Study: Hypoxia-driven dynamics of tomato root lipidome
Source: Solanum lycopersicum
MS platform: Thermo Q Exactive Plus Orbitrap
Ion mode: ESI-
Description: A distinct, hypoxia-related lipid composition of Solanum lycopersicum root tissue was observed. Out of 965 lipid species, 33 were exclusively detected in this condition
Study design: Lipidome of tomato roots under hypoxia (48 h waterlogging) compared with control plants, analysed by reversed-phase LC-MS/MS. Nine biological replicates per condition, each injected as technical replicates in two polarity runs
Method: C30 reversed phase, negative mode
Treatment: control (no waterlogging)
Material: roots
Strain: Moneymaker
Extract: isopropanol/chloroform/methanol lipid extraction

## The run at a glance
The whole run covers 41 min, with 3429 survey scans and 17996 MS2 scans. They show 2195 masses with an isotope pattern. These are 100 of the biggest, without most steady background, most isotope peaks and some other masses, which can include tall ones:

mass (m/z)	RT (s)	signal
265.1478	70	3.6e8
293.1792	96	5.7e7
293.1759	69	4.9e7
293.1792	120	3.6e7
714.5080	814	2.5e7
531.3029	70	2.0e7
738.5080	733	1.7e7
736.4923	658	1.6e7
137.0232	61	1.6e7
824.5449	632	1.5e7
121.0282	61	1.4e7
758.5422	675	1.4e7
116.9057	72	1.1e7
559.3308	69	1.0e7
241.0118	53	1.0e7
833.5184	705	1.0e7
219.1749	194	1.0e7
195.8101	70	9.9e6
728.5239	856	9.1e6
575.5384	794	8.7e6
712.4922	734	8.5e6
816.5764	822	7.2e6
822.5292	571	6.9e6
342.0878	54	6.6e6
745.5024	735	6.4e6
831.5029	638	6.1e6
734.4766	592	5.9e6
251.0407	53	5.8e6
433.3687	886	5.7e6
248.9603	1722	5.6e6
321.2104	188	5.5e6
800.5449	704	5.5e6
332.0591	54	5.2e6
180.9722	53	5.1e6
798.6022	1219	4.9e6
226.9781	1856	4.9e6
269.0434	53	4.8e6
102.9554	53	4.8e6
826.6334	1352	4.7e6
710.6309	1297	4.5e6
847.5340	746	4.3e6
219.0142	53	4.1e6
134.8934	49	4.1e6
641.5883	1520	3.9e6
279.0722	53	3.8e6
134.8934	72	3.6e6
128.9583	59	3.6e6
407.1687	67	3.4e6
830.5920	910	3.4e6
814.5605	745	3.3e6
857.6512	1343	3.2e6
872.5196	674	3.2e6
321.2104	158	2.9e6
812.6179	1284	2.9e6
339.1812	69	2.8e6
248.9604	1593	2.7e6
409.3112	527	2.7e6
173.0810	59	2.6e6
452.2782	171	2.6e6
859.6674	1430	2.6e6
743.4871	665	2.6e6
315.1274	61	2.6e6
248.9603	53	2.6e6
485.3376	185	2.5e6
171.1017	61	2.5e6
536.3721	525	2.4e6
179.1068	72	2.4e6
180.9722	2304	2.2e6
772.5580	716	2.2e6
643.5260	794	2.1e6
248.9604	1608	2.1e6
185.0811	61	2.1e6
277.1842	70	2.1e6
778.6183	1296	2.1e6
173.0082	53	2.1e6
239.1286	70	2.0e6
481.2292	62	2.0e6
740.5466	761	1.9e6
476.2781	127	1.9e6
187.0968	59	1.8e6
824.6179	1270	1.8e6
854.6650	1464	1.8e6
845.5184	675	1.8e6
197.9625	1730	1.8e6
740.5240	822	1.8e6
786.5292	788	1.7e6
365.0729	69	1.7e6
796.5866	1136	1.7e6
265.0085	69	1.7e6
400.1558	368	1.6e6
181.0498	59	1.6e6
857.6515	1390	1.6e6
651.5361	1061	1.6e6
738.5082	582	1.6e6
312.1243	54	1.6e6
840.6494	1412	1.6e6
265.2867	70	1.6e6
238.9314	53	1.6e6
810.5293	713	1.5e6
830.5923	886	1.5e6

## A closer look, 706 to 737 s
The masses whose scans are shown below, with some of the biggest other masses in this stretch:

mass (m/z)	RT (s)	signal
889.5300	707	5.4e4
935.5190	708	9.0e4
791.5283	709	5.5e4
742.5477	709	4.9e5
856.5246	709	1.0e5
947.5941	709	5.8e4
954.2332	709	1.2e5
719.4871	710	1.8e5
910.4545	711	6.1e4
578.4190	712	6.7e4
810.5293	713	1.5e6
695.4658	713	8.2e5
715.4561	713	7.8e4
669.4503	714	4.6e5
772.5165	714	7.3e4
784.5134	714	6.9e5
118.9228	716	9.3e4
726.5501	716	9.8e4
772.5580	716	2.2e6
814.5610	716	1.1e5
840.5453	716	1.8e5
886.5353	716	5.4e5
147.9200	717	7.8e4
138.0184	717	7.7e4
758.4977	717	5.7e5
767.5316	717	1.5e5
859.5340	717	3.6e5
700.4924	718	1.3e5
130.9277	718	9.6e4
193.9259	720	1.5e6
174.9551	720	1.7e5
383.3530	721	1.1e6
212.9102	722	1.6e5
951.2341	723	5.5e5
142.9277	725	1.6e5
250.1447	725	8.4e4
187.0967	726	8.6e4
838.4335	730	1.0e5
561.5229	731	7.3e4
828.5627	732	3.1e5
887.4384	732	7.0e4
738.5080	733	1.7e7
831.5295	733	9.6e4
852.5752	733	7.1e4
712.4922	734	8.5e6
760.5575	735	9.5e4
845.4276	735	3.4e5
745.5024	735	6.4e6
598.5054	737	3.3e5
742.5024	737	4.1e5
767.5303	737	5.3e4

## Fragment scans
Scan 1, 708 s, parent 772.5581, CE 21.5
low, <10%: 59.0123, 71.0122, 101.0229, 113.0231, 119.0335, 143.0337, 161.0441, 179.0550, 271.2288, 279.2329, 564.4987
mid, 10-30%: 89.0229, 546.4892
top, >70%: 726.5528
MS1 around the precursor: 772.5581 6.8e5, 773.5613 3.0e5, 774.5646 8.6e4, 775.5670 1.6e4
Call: Assigned product ions: 726.5528 C41H76NO9-, 546.4892 C35H64NO3-. The ion is C42H78NO11-. Class: Sphingolipids.

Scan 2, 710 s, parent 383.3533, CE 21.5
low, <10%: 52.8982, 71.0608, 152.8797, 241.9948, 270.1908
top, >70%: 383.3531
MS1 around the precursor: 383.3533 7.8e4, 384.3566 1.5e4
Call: Best ion formula, uncertain: C24H47O3-. This ion alone may not settle the call.

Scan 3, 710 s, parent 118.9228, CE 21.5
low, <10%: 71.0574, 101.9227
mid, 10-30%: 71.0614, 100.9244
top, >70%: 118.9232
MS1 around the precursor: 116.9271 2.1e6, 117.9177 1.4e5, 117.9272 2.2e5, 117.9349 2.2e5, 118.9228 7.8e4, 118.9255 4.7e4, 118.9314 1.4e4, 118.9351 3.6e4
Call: Likely inorganic or metal-containing ion. A better scan would help confirm this. The spectrum may be mixed.

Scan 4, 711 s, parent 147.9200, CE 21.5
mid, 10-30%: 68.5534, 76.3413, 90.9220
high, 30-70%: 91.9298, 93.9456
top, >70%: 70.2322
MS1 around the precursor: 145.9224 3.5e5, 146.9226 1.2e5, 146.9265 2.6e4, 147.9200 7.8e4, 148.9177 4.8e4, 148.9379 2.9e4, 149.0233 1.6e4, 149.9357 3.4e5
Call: Likely inorganic or metal-containing ion. A better scan would help confirm this.

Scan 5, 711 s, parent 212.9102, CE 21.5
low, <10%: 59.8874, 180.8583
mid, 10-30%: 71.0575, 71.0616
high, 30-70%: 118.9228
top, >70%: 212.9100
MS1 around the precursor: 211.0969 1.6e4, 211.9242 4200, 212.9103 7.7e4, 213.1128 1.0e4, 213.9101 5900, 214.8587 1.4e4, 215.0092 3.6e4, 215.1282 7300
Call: Likely inorganic or metal-containing ion. A better scan would help confirm this.

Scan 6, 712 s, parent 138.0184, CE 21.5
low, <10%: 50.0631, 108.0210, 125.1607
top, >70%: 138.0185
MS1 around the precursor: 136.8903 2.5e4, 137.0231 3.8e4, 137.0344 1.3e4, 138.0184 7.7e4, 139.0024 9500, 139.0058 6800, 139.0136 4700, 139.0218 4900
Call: Likely inorganic or metal-containing ion. A better scan would help confirm this.

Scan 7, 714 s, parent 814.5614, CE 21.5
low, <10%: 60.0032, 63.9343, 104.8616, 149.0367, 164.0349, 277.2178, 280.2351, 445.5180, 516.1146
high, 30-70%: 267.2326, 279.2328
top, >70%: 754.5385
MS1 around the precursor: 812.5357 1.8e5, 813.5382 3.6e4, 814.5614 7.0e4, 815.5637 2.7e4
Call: Fragment formulas: 754.5385 C42H77NO8P-, 279.2328 C18H31O2-, 277.2178 C18H29O2-, 267.2326 C17H31O2-. phosphatidylcholine; PC 17:1_18:2; C43H80NO8P; [M+HCOO]-. Chain lengths come from the fragments; sn-positions and double-bond positions are open.

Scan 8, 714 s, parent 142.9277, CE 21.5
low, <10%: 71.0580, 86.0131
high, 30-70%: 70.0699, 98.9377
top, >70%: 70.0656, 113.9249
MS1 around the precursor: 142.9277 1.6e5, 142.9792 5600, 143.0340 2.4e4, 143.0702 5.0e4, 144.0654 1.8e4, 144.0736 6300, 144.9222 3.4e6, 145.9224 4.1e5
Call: Likely inorganic or metal-containing ion.

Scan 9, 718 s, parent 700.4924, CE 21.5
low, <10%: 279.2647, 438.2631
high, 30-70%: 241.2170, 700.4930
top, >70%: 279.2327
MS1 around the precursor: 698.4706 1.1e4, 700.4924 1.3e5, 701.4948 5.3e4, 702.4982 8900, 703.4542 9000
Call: Assigned product ions: 279.2327 C18H31O2-, 241.2170 C15H29O2-. Lipid: PE 15:0_18:2 (C38H72NO8P, [M-H]-).

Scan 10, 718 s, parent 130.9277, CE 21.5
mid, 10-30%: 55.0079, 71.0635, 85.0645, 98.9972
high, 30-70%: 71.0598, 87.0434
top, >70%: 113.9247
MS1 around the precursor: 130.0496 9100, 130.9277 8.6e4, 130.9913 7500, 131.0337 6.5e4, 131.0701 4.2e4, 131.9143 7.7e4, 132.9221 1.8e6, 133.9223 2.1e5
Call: Likely inorganic or metal-containing ion. The spectrum may be mixed.

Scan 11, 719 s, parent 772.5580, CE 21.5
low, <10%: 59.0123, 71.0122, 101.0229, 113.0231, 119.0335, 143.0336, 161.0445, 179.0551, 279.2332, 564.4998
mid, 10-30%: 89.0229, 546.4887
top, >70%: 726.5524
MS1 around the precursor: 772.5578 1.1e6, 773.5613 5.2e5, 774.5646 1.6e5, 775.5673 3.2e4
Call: Assigned product ions: 726.5524 C41H76NO9-, 564.4998 C35H66NO4-, 546.4887 C35H64NO3-, 179.0551 C6H11O6-. The ion is C42H78NO11-.

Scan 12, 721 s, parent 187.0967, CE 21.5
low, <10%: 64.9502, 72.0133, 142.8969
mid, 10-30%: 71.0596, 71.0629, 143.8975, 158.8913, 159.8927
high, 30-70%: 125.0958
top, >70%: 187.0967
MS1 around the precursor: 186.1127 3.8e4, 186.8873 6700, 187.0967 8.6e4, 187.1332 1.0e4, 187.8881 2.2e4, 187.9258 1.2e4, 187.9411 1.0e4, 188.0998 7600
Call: Likely inorganic or metal-containing ion. A better scan would help confirm this.

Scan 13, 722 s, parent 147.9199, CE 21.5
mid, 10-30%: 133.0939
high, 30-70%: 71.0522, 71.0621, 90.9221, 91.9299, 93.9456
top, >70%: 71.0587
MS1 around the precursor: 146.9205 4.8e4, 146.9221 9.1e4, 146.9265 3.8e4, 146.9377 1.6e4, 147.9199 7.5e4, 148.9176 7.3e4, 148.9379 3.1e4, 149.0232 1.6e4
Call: Likely inorganic or metal-containing ion.

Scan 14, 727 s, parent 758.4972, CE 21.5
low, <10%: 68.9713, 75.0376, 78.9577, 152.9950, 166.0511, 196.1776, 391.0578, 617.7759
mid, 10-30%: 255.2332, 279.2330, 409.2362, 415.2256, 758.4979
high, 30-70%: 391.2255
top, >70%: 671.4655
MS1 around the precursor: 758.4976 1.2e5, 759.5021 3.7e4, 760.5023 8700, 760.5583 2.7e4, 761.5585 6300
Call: Fragments: 671.4655 C37H68O8P-, 391.2255 C19H36O6P-. phosphatidylserine; PS 16:0_18:2; C40H74NO10P; [M-H]-.

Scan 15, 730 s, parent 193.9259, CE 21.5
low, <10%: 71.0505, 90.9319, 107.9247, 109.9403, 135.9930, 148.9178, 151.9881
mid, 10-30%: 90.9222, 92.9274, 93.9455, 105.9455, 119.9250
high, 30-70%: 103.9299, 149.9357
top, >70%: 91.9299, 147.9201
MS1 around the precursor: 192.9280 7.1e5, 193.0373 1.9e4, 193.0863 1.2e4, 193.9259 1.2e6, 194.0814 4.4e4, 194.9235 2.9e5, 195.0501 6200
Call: Likely inorganic or metal-containing ion.

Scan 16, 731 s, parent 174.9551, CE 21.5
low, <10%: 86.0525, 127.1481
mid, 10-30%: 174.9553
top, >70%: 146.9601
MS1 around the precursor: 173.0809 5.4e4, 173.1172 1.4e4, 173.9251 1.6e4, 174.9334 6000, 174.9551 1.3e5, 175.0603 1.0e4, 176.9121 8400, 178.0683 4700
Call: Likely inorganic or metal-containing ion. A better scan would help confirm this.

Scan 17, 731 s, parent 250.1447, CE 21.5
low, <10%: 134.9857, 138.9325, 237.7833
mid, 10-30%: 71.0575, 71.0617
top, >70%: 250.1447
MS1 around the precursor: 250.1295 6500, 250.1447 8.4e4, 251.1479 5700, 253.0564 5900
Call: Likely inorganic or metal-containing ion. A better scan would help confirm this.

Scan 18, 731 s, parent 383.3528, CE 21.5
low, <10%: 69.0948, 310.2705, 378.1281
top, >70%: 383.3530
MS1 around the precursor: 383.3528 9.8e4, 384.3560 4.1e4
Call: Best ion formula, uncertain: C24H47O3-. A better scan would help confirm this.

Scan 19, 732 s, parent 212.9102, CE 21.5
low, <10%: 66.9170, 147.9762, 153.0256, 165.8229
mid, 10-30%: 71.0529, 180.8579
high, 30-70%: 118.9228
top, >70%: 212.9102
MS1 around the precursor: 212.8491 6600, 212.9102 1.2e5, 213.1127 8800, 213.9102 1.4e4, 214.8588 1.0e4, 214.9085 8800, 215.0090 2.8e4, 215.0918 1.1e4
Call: Likely inorganic or metal-containing ion.

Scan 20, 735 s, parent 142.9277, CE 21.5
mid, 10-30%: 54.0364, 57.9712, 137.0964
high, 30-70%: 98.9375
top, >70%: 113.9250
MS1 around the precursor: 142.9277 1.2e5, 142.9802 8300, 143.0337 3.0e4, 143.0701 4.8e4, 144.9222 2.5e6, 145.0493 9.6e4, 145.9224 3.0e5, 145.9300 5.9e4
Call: Likely inorganic or metal-containing ion.

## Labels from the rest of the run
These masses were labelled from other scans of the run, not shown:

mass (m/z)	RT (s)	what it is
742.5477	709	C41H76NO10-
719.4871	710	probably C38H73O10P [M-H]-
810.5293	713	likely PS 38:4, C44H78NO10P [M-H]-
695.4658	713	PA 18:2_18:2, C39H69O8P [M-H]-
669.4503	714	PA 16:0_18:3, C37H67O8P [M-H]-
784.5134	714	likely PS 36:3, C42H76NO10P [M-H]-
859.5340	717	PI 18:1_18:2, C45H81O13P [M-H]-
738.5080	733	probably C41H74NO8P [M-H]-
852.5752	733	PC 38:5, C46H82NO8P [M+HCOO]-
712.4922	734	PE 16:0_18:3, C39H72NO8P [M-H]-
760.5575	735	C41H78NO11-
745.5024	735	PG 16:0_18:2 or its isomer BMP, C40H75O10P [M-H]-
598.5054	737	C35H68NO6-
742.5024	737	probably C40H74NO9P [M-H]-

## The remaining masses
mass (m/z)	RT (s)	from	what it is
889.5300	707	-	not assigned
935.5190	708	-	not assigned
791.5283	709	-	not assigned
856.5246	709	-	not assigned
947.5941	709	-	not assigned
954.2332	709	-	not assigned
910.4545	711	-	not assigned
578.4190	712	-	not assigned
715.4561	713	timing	probably [M+HCOO]- of the molecule that gives 669.4503 (PA 16:0_18:3)
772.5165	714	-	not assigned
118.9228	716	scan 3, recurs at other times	probably an inorganic or metal-containing ion (perhaps background, or a peak's tail)
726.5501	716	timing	probably [M-H]- of the molecule that gives 772.5580 (C41H77NO9)
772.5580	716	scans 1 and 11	C42H78NO11-, which with 726.5501 and 840.5453 fits [M+HCOO]- of C41H77NO9
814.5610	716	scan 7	PC 17:1_18:2, C43H80NO8P [M+HCOO]-
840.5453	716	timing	probably [M+HCOO+HCOONa]- of the molecule that gives 772.5580 (C41H77NO9)
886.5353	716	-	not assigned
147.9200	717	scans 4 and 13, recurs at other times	probably an inorganic or metal-containing ion (perhaps background, or a peak's tail)
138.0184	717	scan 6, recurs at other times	probably an inorganic or metal-containing ion (perhaps background, or a peak's tail)
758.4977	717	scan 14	PS 16:0_18:2, C40H74NO10P [M-H]-
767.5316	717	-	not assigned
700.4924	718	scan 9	PE 15:0_18:2, C38H72NO8P [M-H]-
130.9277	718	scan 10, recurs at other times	probably an inorganic or metal-containing ion (perhaps background, or a peak's tail)
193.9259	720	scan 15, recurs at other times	probably an inorganic or metal-containing ion (perhaps background, or a peak's tail)
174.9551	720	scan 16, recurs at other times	probably an inorganic or metal-containing ion (perhaps background, or a peak's tail)
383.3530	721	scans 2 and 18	tentatively C24H47O3-
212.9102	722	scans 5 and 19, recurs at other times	probably an inorganic or metal-containing ion (perhaps background, or a peak's tail)
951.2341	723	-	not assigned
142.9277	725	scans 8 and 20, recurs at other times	probably an inorganic or metal-containing ion (perhaps background, or a peak's tail)
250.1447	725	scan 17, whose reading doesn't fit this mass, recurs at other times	not assigned (perhaps background, or a peak's tail)
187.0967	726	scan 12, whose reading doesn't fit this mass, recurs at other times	not assigned (perhaps background, or a peak's tail)
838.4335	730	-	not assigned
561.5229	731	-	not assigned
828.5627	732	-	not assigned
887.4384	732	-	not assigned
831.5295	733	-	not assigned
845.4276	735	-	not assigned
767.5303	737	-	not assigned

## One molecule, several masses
- At 714 s, 2 masses probably come from one molecule, PA 16:0_18:3 (C37H67O8P): 669.4503 [M-H]- and 715.4561 [M+HCOO]-.
- At 716 s, 3 masses probably come from one molecule, C41H77NO9: 772.5580 [M+HCOO]-, 726.5501 [M-H]- and 840.5453 [M+HCOO+HCOONa]-.